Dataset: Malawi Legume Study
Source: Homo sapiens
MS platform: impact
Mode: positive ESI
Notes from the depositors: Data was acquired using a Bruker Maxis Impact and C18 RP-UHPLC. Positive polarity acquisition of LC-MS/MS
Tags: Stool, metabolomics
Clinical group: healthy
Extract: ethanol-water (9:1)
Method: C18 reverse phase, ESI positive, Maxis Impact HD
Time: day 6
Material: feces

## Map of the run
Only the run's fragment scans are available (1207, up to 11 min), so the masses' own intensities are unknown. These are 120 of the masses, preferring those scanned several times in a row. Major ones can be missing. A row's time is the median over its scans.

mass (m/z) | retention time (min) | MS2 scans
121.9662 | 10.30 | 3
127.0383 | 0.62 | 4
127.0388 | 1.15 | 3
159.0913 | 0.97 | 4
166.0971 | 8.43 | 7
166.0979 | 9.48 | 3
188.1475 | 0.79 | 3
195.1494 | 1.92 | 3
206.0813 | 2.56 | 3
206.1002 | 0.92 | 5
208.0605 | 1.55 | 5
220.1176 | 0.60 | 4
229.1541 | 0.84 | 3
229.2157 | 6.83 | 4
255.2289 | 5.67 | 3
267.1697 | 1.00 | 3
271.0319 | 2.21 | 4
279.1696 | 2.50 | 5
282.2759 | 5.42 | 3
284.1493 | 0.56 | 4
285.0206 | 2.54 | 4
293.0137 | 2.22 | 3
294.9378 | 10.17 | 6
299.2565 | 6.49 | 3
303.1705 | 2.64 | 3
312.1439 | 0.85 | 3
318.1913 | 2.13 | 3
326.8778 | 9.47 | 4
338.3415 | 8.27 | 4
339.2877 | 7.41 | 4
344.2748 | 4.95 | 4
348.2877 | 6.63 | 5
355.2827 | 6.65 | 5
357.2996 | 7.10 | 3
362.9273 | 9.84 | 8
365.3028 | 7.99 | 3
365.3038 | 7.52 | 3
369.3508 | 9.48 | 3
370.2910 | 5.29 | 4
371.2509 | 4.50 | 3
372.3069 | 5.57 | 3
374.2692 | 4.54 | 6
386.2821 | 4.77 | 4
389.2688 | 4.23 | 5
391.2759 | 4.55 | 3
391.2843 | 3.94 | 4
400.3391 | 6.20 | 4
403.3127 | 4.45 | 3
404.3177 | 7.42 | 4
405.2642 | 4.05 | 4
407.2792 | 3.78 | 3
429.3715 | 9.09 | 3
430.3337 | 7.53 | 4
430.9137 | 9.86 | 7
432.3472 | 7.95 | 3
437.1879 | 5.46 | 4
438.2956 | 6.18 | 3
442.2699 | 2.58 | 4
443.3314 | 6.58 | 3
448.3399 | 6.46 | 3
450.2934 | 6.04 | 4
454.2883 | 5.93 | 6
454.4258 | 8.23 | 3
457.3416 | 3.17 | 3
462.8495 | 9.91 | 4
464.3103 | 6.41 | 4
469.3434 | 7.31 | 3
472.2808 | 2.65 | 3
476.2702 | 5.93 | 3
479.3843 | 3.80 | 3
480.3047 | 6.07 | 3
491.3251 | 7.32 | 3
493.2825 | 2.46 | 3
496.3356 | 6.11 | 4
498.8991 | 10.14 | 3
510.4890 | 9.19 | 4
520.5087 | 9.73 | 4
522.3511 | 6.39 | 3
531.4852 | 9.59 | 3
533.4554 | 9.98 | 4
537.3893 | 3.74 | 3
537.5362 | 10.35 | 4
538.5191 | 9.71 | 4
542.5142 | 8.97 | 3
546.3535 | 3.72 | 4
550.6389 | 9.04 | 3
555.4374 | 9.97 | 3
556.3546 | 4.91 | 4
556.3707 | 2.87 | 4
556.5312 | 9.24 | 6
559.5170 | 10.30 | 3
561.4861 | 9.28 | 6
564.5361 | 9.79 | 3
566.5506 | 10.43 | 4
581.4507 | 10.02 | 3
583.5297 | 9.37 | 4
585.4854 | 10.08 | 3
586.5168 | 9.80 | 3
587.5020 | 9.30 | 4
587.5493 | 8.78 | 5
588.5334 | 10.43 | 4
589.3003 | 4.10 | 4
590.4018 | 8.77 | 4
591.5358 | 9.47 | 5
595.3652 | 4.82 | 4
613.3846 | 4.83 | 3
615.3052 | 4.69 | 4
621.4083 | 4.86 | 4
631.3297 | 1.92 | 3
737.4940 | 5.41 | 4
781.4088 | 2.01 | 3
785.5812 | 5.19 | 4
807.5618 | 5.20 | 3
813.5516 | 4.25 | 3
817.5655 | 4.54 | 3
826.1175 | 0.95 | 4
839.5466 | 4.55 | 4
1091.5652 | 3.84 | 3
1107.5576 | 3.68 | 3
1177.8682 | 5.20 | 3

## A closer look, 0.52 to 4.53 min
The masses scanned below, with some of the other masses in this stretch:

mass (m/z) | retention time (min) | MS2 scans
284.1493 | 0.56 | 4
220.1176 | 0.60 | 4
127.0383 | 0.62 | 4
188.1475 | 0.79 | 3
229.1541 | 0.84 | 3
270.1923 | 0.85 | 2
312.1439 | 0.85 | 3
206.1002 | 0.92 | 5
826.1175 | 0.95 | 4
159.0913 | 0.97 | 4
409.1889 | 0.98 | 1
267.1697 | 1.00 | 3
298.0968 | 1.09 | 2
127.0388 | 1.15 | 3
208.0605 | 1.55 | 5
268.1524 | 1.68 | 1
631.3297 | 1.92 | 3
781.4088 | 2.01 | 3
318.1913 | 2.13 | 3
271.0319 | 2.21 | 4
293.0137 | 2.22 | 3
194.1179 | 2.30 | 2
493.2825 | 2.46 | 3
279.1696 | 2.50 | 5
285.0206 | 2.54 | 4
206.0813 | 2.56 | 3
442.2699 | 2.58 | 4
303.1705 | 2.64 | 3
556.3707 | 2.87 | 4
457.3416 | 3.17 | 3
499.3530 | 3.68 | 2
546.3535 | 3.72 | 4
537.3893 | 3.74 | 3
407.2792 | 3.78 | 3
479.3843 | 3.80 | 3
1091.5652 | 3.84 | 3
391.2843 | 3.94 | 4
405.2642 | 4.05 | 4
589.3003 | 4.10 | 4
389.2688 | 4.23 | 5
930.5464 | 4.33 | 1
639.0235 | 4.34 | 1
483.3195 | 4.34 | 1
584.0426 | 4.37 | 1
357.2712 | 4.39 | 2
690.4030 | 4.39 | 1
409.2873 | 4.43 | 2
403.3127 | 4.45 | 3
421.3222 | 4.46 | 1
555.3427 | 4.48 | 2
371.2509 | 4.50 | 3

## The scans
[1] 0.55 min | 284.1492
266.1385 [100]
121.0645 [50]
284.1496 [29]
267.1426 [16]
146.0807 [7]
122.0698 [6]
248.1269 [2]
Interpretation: Likely formula C14H21NO5 ([M+H]+, ion C14H22NO5+).
Fragment ions: m/z 121.0645 C8H9O+; m/z 146.0807 C6H12NO3+; m/z 266.1385 C14H20NO4+; m/z 284.1496 precursor

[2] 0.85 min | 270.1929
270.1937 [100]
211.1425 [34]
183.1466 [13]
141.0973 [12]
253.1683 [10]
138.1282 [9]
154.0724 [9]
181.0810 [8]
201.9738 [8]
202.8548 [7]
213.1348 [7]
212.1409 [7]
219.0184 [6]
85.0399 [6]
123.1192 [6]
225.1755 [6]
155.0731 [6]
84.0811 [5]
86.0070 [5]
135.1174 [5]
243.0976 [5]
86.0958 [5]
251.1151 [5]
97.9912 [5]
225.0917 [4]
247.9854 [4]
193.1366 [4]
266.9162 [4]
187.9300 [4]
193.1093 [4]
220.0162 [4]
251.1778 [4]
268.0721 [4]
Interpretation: By mass alone: 138.1282 C9H16N+, 135.1174 C10H15+, 86.0958 C5H12N+, 85.0399 C3H5N2O+, 84.0811 C5H10N+.

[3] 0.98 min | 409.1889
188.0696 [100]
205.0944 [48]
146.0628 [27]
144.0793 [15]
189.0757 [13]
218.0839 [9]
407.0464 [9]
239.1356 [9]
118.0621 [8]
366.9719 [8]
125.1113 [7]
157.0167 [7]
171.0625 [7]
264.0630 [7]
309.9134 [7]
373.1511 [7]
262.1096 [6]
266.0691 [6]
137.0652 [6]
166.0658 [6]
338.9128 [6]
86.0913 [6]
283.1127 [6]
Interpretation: The ion is C22H25N4O4+. Class: Indoles and derivatives.
Fragment ions: m/z 118.0621 C3H8N3O2+; m/z 166.0658 C12H8N+; m/z 205.0944 C6H13N4O4+

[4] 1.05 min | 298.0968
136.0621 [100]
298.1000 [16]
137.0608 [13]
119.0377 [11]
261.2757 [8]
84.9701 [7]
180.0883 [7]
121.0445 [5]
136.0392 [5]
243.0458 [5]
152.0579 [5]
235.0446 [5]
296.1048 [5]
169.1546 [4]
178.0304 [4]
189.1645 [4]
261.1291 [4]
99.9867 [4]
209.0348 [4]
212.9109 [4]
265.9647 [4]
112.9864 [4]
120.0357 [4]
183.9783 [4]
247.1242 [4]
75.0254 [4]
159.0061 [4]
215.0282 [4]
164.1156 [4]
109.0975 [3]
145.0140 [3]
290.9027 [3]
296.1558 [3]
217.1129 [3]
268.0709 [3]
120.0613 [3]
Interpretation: Likely formula C11H15N5O3S ([M+H]+, ion C11H16N5O3S+).
Ranked candidates for C11H15N5O3S [M+H]+: CSC1C(O)C(CO)OC1n1cnc2c(N)ncnc21 0.10; 5'-methylthioadenosine, CSCC1OC(n2cnc3c(N)ncnc32)C(O)C1O 0.07; CSC1C(CO)OC(n2cnc3c(N)ncnc32)C1O 0.04; not listed 0.79
Fragment ions: m/z 136.0392 C7H6NO2+; m/z 136.0621 C5H6N5+; m/z 137.0608 C8H9O2+; m/z 180.0883 C7H10N5O+; m/z 298.1000 precursor

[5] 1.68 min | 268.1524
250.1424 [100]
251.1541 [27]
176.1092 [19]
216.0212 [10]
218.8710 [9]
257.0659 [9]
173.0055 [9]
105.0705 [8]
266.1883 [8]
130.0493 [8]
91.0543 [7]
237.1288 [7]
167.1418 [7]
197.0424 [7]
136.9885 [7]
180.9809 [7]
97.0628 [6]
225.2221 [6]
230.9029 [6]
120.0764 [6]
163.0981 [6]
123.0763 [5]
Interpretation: Losses from the precursor: H2O to 250.1424. Formula candidates: C14H22NO4+ 0.73. The first would be C14H21NO4 as [M+H]+. If C14H22NO4+: peaks explained: 250.1424 C14H20NO3+, 167.1418 C11H19O+, 130.0493 C5H8NO3+, 105.0705 C8H9+, 91.0543 C7H7+.

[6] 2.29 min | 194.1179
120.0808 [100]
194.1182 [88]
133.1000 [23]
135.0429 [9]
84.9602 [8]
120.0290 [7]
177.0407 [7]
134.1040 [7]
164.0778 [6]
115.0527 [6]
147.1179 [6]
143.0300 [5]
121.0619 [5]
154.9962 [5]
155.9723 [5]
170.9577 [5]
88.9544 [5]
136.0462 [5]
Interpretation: Likely formula C11H15NO2 ([M+H]+, ion C11H16NO2+).
Fragment ions: m/z 120.0808 C8H10N+; m/z 133.1000 C10H13+; m/z 135.0429 C8H7O2+; m/z 194.1182 precursor

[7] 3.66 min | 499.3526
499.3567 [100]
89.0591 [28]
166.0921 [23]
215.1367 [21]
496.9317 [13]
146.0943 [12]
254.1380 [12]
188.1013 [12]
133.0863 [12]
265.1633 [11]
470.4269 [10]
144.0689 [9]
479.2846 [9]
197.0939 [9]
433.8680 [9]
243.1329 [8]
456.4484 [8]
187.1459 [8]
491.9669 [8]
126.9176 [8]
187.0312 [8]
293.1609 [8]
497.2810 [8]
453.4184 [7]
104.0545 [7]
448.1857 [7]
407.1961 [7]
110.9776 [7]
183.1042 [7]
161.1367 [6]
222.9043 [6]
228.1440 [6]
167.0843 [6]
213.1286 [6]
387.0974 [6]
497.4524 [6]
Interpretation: By mass alone: 89.0591 C4H9O2+.

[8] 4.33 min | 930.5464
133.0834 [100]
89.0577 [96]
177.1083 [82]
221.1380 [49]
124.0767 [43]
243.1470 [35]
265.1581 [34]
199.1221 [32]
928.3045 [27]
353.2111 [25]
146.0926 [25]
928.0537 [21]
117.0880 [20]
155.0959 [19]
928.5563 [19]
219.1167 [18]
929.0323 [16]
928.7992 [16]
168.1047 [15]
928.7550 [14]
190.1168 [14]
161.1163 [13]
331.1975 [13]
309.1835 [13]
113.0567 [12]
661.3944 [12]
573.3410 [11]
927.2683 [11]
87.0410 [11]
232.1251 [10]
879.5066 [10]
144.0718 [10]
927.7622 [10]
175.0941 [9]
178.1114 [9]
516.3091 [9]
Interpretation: Ion formula probably C47H80NO17+. Another ion of the same compound would help confirm this.

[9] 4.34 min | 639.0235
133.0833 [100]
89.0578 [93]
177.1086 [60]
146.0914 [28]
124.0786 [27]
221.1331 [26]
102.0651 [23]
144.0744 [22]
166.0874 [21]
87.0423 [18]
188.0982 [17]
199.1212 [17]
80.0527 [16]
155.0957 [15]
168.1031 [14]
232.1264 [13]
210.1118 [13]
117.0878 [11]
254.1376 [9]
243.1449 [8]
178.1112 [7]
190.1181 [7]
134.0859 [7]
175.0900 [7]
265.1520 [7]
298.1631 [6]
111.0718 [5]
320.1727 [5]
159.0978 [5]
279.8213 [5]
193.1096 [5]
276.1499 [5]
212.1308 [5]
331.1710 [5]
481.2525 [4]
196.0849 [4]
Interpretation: By mass alone: 146.0914 C5H12N3O2+, 102.0651 C3H8N3O+.

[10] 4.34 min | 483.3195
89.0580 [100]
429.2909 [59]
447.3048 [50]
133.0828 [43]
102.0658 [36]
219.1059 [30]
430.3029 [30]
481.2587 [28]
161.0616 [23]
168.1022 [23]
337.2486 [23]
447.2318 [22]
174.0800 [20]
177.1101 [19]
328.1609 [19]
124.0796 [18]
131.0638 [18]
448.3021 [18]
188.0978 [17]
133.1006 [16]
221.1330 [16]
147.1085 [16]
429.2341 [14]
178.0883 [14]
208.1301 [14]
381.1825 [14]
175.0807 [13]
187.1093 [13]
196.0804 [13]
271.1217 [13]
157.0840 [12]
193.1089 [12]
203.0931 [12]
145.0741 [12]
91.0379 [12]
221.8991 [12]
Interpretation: Ion formula probably C29H43N2O4+. This scan alone may not settle the call. Much of the strong signal is not assigned to this ion.

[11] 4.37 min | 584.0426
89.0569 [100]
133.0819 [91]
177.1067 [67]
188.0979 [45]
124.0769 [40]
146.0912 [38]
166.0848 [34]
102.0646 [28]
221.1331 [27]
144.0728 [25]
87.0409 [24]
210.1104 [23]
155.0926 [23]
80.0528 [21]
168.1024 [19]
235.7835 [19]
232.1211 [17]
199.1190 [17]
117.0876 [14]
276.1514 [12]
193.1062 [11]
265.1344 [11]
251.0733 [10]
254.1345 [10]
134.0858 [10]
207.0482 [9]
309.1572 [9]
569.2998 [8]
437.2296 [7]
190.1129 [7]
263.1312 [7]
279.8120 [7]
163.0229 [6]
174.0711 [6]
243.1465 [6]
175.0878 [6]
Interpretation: By mass alone: 146.0912 C5H12N3O2+, 124.0769 C7H10NO+.

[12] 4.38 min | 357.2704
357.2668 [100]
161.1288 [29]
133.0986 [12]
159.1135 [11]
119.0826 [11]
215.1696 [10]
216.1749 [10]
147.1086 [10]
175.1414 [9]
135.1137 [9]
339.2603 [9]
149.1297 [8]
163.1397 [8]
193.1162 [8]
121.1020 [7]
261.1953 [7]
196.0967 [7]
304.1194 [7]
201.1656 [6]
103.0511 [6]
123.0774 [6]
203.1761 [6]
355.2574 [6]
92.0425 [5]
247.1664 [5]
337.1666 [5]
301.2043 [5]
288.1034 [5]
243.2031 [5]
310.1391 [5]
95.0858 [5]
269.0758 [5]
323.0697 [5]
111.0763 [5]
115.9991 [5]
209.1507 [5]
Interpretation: Losses from the precursor: H2O to 339.2603. By mass alone: 121.1020 C9H13+, 95.0858 C7H11+.

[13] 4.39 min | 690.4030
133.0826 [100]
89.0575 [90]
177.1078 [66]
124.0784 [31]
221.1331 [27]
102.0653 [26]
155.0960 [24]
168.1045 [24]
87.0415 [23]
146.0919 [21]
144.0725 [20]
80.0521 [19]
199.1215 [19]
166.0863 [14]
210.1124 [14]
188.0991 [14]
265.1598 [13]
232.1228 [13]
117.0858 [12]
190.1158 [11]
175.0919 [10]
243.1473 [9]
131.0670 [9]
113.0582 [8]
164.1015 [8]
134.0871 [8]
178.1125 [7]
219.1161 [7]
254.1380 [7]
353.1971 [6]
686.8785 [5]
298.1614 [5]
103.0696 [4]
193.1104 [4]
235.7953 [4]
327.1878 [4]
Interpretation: By mass alone: 146.0919 C5H12N3O2+, 102.0653 C3H8N3O+.

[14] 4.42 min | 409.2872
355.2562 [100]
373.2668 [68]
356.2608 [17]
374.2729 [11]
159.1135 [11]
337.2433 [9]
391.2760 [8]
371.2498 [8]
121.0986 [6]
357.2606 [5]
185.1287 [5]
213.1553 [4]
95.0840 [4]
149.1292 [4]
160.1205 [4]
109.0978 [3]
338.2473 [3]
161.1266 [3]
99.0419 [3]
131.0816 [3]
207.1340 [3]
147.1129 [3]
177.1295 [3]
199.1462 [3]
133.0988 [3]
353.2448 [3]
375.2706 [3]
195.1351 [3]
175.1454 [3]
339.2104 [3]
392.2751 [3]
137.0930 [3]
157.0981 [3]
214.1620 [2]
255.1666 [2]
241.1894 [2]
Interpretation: Losses from the precursor: 2 H2O to 373.2668, 3 H2O to 355.2562. Formula candidates: C23H41N2O2S+ 0.14.

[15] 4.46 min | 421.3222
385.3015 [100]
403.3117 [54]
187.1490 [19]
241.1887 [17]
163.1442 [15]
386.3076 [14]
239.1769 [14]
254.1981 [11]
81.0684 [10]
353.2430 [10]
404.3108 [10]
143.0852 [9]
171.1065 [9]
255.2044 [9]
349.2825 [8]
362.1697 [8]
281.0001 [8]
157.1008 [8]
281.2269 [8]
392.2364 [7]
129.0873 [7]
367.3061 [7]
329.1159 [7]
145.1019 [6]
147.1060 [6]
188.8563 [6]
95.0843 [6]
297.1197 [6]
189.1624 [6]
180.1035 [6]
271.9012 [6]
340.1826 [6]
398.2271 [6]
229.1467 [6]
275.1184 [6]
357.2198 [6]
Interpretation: Losses from the precursor: H2O to 403.3117, 2 H2O to 385.3015. By mass alone: 145.1019 C11H13+, 143.0852 C11H11+.

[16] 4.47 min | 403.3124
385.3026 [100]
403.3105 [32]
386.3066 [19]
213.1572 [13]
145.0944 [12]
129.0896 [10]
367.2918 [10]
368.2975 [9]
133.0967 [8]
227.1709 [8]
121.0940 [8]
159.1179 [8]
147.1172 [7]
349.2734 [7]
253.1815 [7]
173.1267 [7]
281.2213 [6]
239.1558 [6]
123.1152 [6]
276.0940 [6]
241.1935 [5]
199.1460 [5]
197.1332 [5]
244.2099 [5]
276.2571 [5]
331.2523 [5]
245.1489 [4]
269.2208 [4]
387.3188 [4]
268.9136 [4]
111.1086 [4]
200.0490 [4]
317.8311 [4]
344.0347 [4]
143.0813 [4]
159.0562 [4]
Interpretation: Losses from the precursor: H2O to 385.3026. By mass alone: 159.1179 C12H15+, 147.1172 C11H15+, 133.0967 C5H13N2O2+.

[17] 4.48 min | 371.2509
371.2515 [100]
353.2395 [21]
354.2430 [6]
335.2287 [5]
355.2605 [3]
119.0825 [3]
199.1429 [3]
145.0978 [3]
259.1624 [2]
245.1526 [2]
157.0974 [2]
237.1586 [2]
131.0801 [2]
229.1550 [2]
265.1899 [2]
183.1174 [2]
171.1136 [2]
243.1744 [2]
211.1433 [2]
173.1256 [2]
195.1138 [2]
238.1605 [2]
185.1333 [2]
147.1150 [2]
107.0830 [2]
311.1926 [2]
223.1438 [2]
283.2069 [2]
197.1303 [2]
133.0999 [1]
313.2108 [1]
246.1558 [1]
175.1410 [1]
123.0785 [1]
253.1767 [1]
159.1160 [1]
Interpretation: Losses from the precursor: H2O to 353.2395, 2 H2O to 335.2287.

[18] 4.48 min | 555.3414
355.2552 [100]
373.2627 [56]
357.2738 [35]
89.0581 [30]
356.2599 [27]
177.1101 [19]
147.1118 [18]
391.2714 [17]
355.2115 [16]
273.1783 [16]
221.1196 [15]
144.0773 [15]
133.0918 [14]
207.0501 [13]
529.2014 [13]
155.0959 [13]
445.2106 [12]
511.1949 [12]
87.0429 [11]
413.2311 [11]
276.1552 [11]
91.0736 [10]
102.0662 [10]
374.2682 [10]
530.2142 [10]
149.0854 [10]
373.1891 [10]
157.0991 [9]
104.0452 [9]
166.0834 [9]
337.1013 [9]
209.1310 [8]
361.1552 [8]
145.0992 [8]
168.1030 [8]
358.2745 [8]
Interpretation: By mass alone: 147.1118 C6H15N2O2+, 87.0429 C4H7O2+.

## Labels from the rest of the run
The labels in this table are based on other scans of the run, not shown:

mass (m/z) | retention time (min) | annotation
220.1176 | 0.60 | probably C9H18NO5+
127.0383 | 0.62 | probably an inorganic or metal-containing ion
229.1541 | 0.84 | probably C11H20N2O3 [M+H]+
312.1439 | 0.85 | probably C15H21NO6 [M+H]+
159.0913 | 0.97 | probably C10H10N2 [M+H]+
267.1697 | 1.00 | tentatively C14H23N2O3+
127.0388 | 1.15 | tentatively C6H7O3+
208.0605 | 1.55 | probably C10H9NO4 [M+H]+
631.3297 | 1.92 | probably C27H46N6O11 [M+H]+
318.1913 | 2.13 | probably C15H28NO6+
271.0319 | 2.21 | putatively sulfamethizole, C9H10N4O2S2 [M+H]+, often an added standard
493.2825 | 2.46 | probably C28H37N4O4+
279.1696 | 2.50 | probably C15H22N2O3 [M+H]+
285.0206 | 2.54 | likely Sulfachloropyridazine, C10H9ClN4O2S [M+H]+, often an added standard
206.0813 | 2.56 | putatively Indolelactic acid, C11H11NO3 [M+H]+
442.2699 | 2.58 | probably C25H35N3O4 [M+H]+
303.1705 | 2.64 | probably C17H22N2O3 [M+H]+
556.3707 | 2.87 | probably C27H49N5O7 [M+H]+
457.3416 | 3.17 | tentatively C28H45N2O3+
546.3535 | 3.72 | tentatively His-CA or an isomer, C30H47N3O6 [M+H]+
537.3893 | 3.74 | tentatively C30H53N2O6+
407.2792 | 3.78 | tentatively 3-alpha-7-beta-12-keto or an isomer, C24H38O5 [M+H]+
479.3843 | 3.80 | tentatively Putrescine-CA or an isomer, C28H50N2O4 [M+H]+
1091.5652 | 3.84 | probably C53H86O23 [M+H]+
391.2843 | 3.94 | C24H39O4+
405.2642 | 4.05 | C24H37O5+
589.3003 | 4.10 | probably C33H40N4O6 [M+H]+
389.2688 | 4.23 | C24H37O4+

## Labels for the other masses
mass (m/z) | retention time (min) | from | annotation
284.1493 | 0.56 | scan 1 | probably C14H21NO5 [M+H]+
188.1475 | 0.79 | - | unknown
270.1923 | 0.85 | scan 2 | unknown
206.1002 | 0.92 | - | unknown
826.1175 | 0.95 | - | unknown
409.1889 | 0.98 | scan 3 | C22H25N4O4+
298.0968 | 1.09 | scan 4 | probably C11H15N5O3S [M+H]+
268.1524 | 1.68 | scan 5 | unknown
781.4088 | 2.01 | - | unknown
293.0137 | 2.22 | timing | probably [M+Na]+ of the molecule that gives 271.0319 (putatively sulfamethizole), often an added standard
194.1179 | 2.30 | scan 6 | probably C11H15NO2 [M+H]+
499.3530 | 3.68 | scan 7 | unknown
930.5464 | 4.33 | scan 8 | tentatively C47H80NO17+
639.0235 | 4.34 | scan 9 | unknown
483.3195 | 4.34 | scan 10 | tentatively C29H43N2O4+ (the spectrum may be mixed)
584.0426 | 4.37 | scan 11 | unknown
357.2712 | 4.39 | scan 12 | unknown
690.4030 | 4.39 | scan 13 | unknown
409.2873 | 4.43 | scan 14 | unknown
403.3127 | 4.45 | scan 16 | unknown
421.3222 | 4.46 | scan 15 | unknown
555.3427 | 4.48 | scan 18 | unknown
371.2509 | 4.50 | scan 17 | unknown

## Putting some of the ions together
- At 2.21 min, 2 masses probably come from one molecule, putatively sulfamethizole (C9H10N4O2S2), often an added standard: 271.0319 [M+H]+ and 293.0137 [M+Na]+.